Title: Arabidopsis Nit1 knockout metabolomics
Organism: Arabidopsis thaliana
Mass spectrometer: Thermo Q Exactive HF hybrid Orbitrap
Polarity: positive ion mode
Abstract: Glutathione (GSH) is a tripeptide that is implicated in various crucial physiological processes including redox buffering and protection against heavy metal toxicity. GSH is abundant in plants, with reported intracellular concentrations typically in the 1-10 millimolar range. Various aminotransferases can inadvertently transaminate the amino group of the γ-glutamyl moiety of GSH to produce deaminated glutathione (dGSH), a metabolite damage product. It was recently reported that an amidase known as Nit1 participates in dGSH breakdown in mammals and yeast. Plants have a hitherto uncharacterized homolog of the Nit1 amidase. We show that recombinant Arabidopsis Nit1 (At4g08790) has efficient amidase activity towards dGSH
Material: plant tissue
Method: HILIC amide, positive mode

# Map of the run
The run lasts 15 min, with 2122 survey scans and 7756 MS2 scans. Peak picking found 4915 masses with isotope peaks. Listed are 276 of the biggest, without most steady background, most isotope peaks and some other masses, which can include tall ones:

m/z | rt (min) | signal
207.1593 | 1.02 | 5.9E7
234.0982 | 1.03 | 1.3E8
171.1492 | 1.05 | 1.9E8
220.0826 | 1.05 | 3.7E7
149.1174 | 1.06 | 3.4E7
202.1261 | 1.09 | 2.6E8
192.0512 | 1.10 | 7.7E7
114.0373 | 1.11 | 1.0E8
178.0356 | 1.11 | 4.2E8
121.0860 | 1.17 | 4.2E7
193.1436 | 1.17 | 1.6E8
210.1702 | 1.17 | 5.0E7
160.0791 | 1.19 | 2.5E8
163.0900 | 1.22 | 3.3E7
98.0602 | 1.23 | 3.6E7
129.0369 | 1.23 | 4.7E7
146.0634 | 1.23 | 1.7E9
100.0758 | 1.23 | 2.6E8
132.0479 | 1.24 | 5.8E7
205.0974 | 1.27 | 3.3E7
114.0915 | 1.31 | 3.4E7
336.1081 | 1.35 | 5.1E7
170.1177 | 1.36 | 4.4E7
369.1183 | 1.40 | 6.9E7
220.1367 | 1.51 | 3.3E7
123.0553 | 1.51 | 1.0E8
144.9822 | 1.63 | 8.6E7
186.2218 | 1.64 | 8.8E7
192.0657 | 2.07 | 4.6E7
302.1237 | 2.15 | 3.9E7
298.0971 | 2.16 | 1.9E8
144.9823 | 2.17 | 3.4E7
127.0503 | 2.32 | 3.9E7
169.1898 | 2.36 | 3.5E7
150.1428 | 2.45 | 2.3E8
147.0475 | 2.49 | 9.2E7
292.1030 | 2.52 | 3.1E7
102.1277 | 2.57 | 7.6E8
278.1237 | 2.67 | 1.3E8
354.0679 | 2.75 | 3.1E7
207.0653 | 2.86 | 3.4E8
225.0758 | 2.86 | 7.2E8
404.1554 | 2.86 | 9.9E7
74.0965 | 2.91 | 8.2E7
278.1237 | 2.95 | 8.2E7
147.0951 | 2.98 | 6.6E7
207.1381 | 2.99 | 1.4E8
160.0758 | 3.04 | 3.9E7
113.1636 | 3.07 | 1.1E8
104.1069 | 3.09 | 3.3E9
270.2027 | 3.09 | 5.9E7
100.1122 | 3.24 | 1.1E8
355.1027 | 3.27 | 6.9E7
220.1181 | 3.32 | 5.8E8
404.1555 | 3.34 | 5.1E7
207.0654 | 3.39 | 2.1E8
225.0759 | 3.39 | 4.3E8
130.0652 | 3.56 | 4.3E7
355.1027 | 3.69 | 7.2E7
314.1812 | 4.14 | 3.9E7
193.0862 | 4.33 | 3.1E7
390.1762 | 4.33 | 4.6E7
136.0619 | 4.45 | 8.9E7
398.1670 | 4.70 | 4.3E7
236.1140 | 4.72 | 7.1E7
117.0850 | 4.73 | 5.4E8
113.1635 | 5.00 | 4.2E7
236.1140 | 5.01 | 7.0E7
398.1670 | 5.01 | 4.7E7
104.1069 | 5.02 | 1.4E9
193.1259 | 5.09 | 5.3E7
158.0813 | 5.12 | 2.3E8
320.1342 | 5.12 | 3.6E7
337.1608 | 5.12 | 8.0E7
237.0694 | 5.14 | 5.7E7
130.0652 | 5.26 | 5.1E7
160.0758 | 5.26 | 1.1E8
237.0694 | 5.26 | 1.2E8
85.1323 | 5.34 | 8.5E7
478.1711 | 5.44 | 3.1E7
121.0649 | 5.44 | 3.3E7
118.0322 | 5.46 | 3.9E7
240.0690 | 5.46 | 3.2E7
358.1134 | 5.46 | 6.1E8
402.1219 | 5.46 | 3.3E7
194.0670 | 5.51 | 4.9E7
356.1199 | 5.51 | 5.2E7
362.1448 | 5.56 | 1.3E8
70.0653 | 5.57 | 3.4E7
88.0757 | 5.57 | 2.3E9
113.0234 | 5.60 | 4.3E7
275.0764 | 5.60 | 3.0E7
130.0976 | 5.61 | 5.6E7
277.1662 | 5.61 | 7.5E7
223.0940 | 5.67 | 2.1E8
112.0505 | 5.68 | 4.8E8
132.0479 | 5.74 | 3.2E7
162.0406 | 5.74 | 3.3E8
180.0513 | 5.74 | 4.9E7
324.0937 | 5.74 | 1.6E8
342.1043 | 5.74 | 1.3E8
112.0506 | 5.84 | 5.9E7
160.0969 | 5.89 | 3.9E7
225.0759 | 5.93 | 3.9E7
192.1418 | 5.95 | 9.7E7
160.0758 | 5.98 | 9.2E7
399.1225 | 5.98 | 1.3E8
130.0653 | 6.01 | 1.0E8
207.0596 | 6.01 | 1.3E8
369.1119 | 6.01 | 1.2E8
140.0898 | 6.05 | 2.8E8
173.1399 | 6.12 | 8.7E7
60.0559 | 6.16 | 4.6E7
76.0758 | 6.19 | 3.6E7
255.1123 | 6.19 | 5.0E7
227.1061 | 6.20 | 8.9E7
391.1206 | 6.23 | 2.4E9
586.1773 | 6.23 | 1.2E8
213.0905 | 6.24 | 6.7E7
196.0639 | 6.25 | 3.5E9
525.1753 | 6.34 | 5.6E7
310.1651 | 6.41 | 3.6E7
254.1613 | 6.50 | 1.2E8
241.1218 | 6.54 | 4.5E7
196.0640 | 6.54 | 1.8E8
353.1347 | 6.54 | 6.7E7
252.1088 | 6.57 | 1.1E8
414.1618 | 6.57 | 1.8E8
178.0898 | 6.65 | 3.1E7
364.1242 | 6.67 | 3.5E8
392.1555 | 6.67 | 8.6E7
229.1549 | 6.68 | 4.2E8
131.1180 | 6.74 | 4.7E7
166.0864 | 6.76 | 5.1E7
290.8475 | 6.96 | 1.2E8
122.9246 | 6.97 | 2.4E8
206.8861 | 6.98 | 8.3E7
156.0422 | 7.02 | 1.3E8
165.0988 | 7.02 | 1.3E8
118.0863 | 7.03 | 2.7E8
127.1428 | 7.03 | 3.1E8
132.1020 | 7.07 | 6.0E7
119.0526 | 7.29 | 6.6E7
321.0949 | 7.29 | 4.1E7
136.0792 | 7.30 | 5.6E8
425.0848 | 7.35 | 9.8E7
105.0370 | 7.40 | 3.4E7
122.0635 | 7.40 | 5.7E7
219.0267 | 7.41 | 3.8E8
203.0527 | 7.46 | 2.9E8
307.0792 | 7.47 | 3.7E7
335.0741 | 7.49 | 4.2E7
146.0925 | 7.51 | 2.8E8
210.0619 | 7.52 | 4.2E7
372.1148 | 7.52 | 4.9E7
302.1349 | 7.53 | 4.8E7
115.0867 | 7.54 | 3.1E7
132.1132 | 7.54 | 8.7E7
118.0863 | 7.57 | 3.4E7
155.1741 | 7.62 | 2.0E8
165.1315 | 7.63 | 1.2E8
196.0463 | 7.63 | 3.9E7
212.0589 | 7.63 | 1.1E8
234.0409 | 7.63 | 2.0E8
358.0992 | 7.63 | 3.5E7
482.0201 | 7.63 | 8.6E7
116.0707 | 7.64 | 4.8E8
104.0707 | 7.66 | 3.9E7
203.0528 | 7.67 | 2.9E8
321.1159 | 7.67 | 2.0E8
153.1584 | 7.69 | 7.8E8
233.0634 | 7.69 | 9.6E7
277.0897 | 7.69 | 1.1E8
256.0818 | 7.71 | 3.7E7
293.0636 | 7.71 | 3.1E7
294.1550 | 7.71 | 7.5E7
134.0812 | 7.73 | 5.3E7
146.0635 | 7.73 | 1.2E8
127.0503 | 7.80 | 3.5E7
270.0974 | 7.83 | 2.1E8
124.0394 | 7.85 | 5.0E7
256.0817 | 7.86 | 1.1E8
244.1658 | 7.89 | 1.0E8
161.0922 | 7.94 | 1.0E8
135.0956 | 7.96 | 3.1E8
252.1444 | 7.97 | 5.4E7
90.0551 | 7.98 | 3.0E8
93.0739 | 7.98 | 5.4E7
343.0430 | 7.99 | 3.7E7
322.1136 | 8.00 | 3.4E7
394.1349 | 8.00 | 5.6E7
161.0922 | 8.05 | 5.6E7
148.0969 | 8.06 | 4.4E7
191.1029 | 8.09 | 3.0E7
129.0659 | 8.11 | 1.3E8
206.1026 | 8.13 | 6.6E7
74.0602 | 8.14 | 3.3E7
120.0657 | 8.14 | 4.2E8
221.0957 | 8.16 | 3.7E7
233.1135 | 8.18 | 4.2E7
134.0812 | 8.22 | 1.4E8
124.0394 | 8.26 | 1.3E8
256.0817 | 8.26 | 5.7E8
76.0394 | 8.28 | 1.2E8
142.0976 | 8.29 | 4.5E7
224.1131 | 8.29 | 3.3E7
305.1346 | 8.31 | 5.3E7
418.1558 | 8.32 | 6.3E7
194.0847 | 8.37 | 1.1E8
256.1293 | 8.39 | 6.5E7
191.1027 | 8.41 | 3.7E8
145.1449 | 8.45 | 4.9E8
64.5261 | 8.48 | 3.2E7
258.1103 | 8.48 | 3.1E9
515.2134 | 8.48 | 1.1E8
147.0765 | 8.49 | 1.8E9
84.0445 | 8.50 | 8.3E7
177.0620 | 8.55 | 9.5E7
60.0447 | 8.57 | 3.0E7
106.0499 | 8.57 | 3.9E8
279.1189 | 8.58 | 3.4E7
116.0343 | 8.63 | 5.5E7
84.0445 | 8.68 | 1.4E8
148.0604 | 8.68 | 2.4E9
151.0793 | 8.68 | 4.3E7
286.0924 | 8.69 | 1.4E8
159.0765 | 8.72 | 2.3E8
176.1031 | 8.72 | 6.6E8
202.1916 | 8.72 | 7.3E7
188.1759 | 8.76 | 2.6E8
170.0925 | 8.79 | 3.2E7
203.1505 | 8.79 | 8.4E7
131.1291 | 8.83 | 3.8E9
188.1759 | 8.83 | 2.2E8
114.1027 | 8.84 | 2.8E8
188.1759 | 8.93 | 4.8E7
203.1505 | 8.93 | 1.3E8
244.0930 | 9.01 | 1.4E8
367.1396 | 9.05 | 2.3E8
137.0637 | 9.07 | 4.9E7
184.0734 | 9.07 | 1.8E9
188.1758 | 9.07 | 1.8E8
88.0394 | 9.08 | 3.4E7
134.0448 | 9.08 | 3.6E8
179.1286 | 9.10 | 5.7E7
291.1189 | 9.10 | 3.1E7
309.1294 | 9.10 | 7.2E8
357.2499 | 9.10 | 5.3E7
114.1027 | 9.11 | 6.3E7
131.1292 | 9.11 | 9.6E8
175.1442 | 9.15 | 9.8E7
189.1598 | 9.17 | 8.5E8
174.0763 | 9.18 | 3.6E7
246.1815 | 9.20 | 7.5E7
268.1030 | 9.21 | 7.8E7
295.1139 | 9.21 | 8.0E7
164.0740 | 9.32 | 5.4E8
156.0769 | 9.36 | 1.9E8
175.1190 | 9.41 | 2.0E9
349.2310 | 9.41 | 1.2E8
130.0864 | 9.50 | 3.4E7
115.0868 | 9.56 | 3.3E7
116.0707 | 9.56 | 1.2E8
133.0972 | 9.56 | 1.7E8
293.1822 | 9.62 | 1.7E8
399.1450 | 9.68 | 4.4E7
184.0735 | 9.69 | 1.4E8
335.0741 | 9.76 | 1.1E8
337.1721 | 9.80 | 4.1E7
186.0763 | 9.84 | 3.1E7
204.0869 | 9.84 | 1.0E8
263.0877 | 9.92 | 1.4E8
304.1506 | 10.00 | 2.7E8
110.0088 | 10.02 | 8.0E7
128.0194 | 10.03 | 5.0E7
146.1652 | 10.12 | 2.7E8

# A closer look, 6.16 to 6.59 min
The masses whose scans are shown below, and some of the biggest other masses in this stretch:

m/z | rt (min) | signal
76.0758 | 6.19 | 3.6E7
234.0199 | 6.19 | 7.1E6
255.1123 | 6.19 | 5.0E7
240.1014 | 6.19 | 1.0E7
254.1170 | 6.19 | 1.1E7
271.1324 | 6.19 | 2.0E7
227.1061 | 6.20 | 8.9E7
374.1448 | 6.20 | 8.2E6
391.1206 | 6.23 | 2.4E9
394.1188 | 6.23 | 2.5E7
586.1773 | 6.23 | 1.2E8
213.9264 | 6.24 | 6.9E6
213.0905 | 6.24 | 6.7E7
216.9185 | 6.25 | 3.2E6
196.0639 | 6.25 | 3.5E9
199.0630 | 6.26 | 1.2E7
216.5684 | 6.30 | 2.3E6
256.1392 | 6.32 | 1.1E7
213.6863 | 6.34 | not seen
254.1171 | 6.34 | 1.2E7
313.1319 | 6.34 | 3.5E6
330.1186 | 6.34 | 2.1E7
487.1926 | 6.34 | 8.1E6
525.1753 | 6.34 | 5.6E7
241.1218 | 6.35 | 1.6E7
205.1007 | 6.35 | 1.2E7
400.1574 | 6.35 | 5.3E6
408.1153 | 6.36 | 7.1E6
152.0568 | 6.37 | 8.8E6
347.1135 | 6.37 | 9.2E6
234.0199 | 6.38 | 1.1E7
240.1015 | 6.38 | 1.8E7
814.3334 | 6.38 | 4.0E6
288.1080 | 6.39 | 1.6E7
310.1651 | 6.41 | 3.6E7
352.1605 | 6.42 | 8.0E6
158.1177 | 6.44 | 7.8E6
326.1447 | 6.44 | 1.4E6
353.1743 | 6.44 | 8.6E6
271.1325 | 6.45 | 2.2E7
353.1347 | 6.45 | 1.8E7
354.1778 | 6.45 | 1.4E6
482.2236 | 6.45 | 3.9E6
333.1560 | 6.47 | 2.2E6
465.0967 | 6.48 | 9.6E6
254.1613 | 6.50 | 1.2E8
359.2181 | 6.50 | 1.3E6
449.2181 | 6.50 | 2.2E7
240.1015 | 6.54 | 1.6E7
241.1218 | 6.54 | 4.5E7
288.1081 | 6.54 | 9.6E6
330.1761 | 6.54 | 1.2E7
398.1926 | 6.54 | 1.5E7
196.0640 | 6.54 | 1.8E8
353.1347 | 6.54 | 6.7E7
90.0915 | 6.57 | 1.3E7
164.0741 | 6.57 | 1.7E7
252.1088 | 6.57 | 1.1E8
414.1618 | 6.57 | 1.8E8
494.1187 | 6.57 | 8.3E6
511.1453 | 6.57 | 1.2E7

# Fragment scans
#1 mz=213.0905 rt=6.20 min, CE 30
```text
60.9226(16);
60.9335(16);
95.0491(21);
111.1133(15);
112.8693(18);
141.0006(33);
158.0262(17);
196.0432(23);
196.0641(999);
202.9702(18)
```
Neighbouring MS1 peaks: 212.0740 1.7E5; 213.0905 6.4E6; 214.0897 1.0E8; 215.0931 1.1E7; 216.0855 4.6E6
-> Tentative composition C6H17N2O4S+.
Peak formulas, by exact mass: 196.0641 C6H14NO4S+

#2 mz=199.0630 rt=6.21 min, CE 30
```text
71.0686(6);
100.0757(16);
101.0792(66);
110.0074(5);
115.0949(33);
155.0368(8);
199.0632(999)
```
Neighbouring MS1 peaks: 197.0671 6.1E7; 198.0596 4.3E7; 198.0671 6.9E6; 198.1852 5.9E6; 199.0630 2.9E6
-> Composition C6H13FNO3S+; not identified further. The selected precursor is its M+1 isotope peak.

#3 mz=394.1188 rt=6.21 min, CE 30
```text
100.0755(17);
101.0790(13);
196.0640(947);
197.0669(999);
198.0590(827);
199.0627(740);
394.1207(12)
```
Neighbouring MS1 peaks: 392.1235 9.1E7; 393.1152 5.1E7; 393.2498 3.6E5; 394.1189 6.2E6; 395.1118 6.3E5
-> Unknown.

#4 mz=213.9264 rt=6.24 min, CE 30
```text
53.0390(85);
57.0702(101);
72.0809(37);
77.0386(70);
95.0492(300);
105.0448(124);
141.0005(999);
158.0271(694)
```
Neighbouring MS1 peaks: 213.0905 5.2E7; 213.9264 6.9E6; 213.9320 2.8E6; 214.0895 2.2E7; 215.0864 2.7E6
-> Unassigned. The spectrum may be mixed.

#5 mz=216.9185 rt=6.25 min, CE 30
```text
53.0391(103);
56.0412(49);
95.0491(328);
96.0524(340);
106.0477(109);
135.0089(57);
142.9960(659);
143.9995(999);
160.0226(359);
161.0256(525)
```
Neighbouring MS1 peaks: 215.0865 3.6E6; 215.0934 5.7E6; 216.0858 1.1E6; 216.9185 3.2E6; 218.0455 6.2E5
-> Not annotated.

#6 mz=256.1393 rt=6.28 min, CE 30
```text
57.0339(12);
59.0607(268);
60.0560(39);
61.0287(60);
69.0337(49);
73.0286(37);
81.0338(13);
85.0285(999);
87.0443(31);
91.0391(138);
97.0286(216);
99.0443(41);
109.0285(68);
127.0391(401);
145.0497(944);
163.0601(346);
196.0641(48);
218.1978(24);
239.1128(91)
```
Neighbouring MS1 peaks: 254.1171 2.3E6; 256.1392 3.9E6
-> [M+NH4]+ of C9H18O7; a weak lead is 2-Hydroxypropyl beta-D-glucopyranoside, CC(O)COC1OC(CO)C(O)C(O)C1O or something close to it. Class: Organooxygen compounds.
Candidates for C9H18O7 [M+NH4]+, with the chance of each: 2-Hydroxypropyl beta-D-glucopyranoside, CC(O)COC1OC(CO)C(O)C(O)C1O: 24%; not listed: 76%
Peak formulas, by exact mass: 61.0287 C2H5O2+; 69.0337 C4H5O+; 85.0285 C4H5O2+; 91.0391 C3H7O3+; 97.0286 C5H5O2+; 99.0443 C5H7O2+; 109.0285 C6H5O2+; 127.0391 C6H7O3+; 145.0497 C6H9O4+; 163.0601 C6H11O5+; 239.1128 C9H19O7+

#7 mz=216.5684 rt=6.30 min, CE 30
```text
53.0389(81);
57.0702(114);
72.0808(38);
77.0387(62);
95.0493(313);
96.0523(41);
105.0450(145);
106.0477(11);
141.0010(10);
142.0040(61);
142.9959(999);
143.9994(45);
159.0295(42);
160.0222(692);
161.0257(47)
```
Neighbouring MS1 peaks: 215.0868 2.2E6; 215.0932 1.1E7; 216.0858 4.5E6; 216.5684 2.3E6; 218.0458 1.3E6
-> Unassigned. The spectrum may be mixed.

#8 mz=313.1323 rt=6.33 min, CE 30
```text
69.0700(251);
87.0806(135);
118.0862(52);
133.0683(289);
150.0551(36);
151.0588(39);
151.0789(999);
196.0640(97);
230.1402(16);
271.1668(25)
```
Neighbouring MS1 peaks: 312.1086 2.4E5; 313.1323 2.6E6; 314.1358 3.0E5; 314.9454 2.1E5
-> C12H25O7S+; most likely C12H24O7S as [M+H]+. No structure assigned.
Candidates for C12H24O7S [M+H]+, with the chance of each: C[S+]([O-])CCCCCOC1OC(CO)C(O)C(O)C1O (in silico): 14%; not listed: 86%
Peak formulas, by exact mass: 69.0700 C5H9+; 87.0806 C5H11O+; 133.0683 C6H13OS+; 151.0789 C6H15O2S+

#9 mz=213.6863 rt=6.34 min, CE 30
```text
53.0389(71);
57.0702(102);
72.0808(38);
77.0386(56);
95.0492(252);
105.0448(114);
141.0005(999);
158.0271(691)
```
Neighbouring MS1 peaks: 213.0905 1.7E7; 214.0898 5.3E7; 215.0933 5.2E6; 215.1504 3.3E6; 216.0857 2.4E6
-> Unassigned.

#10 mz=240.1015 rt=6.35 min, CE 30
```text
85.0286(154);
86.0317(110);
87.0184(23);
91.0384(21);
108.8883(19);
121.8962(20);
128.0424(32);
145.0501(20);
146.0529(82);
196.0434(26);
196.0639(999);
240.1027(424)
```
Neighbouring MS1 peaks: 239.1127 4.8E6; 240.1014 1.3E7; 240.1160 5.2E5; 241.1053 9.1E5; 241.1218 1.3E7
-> Formula candidates: C7H18N3O4S+ 0.59. Top candidate: [M+H]+ of C7H17N3O4S. Assuming C7H18N3O4S+: fragment formulas: 196.0639 C6H14NO4S+, 85.0286 C4H5O2+.

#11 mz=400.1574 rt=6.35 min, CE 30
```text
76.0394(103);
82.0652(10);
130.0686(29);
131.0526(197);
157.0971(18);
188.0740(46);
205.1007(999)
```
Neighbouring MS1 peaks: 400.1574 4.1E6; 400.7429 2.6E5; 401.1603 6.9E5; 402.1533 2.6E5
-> Low-mass fragments fit 76.0394 C2H6NO2+.

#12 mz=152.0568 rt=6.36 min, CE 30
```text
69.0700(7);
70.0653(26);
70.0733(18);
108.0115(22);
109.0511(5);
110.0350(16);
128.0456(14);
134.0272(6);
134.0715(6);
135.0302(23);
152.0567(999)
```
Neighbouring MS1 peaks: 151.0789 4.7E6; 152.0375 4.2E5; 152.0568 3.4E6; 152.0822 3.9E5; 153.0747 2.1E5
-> Composition C5H6N5O+; not identified further.

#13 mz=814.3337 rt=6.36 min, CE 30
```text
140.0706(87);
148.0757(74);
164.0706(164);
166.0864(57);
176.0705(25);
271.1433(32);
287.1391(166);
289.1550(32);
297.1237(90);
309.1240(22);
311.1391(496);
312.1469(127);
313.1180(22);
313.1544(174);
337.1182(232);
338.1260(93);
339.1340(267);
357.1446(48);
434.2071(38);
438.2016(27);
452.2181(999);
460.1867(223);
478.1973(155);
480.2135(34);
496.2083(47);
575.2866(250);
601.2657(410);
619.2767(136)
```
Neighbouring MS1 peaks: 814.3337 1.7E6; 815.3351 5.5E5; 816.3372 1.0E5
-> Low-mass fragments fit 166.0864 C9H12NO2+, 140.0706 C7H10NO2+.

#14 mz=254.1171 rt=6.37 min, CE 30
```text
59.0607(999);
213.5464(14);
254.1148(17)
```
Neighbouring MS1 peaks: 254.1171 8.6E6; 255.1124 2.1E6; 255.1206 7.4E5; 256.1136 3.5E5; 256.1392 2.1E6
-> Tentative composition C8H20N3O4S+. This scan alone may not settle the call.
Peak formulas, by exact mass: 59.0607 C2H7N2+; 254.1148 C8H20N3O4S+ (precursor)

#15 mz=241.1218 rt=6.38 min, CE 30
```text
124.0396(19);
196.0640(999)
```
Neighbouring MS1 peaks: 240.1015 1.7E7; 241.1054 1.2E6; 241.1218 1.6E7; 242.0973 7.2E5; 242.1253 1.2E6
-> Tentative composition C8H21N2O4S+.
Peak formulas, by exact mass: 196.0640 C6H14NO4S+

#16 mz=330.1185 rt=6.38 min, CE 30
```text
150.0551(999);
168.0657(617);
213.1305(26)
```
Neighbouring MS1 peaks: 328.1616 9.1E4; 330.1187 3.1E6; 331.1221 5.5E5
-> Composition C14H20NO8+; not identified further.
Candidates for C14H19NO8 [M+H]+, with the chance of each: Lithospermoside, N#CC=C1C=CC(O)C(O)C1OC1OC(CO)C(O)C(O)C1O: 47%; Cc1ccc([N+](=O)[O-])cc1COC1OC(CO)C(O)C(O)C1O: 3%; not listed: 50%
Peak formulas, by exact mass: 150.0551 C8H8NO2+; 168.0657 C8H10NO3+

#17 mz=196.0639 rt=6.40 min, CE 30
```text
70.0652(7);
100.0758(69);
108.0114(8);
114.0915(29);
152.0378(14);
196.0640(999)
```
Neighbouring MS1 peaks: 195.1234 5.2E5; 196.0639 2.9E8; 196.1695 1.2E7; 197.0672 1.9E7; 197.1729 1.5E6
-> This mass peaks at the same time as that of scan 1, and the two masses fit one molecule, C6H13NO4S, as [M+NH4]+ there and [M+H]+ here. Putatively MES (C6H13NO4S, [M+H]+): O=S(=O)(O)CCN1CCOCC1.
Peak formulas, by exact mass: 70.0652 C4H8N+; 100.0758 C5H10NO+ methylene-morpholinium; 108.0114 C2H6NO2S+; 114.0915 C6H12NO+ (piece *CCN1CCOCC1); 152.0378 C4H10NO3S+; 196.0640 C6H14NO4S+ (precursor)

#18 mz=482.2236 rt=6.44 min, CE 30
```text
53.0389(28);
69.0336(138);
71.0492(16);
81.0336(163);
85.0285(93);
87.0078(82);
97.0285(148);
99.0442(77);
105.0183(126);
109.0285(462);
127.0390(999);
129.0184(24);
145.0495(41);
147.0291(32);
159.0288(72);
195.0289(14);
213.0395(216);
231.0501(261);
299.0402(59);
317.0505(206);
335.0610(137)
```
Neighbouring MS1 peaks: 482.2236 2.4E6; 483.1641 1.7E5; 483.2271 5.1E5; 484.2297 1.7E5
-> C20H36NO12+; most likely C20H32O12 as [M+NH4]+. No structure assigned.
Peak formulas, by exact mass: 69.0336 C4H5O+; 81.0336 C5H5O+; 85.0285 C4H5O2+; 87.0078 C3H3O3+; 97.0285 C5H5O2+; 99.0442 C5H7O2+; 105.0183 C3H5O4+; 109.0285 C6H5O2+; 127.0390 C6H7O3+; 145.0495 C6H9O4+; 159.0288 C6H7O5+; 213.0395 C9H9O6+; 231.0501 C9H11O7+

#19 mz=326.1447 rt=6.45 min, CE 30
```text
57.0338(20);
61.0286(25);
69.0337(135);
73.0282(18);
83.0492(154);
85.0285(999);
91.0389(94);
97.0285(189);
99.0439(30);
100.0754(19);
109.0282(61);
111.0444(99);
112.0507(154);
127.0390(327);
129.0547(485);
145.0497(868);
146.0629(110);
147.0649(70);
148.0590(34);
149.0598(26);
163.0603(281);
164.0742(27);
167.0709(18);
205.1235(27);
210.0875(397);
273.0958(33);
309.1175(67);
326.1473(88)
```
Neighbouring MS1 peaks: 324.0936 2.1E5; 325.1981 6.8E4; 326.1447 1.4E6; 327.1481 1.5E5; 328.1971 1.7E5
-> C12H24NO9+; most likely C12H20O9 as [M+NH4]+. No structure assigned. Class: Organooxygen compounds.
Candidates for C12H20O9 [M+NH4]+, with the chance of each: OCC1OC(OC2C(O)C=COC2CO)C(O)C(O)C1O: 8%; OCC1OC(OC2C3COC2C(O)CO3)C(O)C(O)C1O: 6%; OCC1OC(OC2COC3C(O)COC23)C(O)C(O)C1O (in silico): 3%; not listed: 83%
Peak formulas, by exact mass: 69.0337 C4H5O+; 83.0492 C5H7O+; 85.0285 C4H5O2+; 91.0389 C3H7O3+; 97.0285 C5H5O2+; 109.0282 C6H5O2+; 111.0444 C6H7O2+; 127.0390 C6H7O3+; 129.0547 C6H9O3+; 145.0497 C6H9O4+; 147.0649 C6H11O4+; 163.0603 C6H11O5+; 309.1175 C12H21O9+; 326.1473 C12H24NO9+ (precursor)

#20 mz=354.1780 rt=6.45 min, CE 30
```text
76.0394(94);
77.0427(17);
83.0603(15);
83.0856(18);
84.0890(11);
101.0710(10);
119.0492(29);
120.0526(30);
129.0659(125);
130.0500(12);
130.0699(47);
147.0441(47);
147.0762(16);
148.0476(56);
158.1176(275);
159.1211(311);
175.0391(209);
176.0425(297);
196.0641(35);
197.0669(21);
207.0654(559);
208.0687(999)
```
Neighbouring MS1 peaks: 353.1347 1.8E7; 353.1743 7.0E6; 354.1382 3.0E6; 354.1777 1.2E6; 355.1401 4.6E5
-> Low-mass fragments fit 158.1176 C8H16NO2+, 129.0659 C5H9N2O2+, 76.0394 C2H6NO2+. The spectrum may be mixed.

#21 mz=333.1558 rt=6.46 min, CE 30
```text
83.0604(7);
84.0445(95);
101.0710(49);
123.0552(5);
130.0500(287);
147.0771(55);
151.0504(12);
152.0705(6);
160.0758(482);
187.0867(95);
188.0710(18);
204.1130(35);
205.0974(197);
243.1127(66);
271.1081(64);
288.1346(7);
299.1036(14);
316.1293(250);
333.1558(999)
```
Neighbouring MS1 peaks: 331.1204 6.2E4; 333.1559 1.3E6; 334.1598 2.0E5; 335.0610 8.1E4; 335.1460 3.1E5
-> C16H21N4O4+; most likely C16H20N4O4 as [M+H]+. No structure assigned. Class: Carboxylic acids and derivatives.
Peak formulas, by exact mass: 84.0445 C4H6NO+; 101.0710 C4H9N2O+; 130.0500 C5H8NO3+; 147.0771 C5H11N2O3+; 160.0758 C10H10NO+; 187.0867 C11H11N2O+; 204.1130 C11H14N3O+; 205.0974 C11H13N2O2+; 243.1127 C14H15N2O2+; 271.1081 C15H15N2O3+; 316.1293 C16H18N3O4+; 333.1558 C16H21N4O4+ (precursor)

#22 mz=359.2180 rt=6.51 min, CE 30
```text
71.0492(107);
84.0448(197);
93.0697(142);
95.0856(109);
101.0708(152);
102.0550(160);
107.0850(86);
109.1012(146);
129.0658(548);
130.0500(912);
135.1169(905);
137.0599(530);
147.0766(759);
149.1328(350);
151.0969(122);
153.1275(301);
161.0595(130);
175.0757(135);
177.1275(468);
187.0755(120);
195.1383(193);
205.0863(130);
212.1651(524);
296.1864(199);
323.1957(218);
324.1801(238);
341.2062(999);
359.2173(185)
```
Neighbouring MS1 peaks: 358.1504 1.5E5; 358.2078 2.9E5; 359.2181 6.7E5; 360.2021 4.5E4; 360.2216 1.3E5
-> C17H31N2O6+; most likely C17H30N2O6 as [M+H]+. No structure assigned. Class: Carboxylic acids and derivatives.
Candidates for C17H30N2O6 [M+H]+, with the chance of each: CC(=O)CCCCCCCC(O)CC(=O)NC(CCC(N)=O)C(=O)O (in silico): 13%; not listed: 87%
Peak formulas, by exact mass: 71.0492 C4H7O+; 84.0448 C4H6NO+; 93.0697 C7H9+; 95.0856 C7H11+; 101.0708 C4H9N2O+; 102.0550 C4H8NO2+; 107.0850 C8H11+; 109.1012 C8H13+; 129.0658 C5H9N2O2+; 130.0500 C5H8NO3+; 135.1169 C10H15+; 137.0599 C8H9O2+; 147.0766 C5H11N2O3+; 149.1328 C11H17+; 151.0969 C6H15O4+; 153.1275 C10H17O+; 161.0595 C10H9O2+; 175.0757 C11H11O2+; 177.1275 C12H17O+; 187.0755 C12H11O2+; 195.1383 C12H19O2+; 212.1651 C12H22NO2+; 296.1864 C16H26NO4+; 324.1801 C17H26NO5+; 359.2173 C17H31N2O6+ (precursor)

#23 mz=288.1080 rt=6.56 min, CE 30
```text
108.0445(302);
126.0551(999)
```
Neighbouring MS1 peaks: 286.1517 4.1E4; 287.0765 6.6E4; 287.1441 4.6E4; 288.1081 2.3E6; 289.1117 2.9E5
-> C12H18NO7+; most likely C12H17NO7 as [M+H]+. No structure assigned.
Peak formulas, by exact mass: 108.0445 C6H6NO+; 126.0551 C6H8NO2+

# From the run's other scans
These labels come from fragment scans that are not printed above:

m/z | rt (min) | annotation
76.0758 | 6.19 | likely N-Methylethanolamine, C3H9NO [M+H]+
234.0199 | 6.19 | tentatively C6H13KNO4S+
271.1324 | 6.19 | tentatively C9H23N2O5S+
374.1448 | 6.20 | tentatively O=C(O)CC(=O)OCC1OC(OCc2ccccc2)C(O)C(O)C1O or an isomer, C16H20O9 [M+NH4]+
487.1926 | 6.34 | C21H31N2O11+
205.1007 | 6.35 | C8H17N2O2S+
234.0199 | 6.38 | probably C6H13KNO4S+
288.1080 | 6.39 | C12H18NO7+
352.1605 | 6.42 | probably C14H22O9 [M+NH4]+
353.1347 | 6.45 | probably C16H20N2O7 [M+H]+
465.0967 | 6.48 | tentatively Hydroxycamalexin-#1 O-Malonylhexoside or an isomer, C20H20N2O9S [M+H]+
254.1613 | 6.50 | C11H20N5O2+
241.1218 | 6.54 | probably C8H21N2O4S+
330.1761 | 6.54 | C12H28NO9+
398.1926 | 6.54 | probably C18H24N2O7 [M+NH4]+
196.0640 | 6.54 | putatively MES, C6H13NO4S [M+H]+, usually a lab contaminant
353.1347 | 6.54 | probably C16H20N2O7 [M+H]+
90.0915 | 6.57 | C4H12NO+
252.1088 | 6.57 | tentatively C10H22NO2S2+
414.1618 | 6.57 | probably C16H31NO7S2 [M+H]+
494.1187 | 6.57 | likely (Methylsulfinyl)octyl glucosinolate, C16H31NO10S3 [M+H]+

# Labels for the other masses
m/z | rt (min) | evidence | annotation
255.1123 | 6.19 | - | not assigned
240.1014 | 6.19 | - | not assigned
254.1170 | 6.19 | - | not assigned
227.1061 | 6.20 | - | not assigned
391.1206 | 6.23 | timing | probably [2M+H]+ of the molecule that gives 196.0639 (putatively MES), usually a lab contaminant
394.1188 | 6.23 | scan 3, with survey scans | probably an isotope peak of 391.1206
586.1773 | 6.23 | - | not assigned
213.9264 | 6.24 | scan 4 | not assigned
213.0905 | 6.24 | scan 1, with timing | probably [M+NH4]+ of the molecule that gives 196.0639 (putatively MES), usually a lab contaminant
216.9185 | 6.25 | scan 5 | not assigned
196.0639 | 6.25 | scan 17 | putatively MES, C6H13NO4S [M+H]+, usually a lab contaminant
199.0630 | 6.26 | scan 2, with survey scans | probably an isotope peak of 196.0639
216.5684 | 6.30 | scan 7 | not assigned
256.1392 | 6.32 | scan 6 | tentatively 2-Hydroxypropyl beta-D-glucopyranoside or an isomer, C9H18O7 [M+NH4]+
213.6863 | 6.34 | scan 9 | not assigned
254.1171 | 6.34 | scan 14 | tentatively C8H20N3O4S+
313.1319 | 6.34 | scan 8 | probably C12H24O7S [M+H]+
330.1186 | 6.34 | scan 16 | C14H20NO8+
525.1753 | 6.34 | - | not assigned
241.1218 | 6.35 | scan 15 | tentatively C8H21N2O4S+
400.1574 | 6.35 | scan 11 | not assigned
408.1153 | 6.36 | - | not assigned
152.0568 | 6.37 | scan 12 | probably C5H6N5O+
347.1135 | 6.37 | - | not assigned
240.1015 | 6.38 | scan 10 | not assigned
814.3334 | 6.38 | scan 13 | not assigned
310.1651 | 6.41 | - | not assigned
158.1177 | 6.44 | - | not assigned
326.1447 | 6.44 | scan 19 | probably C12H20O9 [M+NH4]+
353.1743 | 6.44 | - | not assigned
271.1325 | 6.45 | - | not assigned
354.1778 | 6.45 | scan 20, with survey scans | probably an isotope peak of 353.1743
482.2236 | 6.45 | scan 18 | probably C20H32O12 [M+NH4]+
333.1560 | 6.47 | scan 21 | probably C16H20N4O4 [M+H]+
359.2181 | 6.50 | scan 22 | probably C17H30N2O6 [M+H]+
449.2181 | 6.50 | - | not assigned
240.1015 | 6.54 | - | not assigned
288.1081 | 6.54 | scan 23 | probably C12H17NO7 [M+H]+
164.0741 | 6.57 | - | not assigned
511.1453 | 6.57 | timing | probably [M+NH4]+ of the molecule that gives 494.1187 (likely (Methylsulfinyl)octyl glucosinolate)

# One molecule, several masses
- At 6.25 min, 3 masses probably come from one molecule, putatively MES (C6H13NO4S), usually a lab contaminant: 196.0639 [M+H]+, 213.0905 [M+NH4]+ and 391.1206 [2M+H]+.
- At 6.57 min, 2 masses probably come from one molecule, likely (Methylsulfinyl)octyl glucosinolate (C16H31NO10S3): 494.1187 [M+H]+ and 511.1453 [M+NH4]+.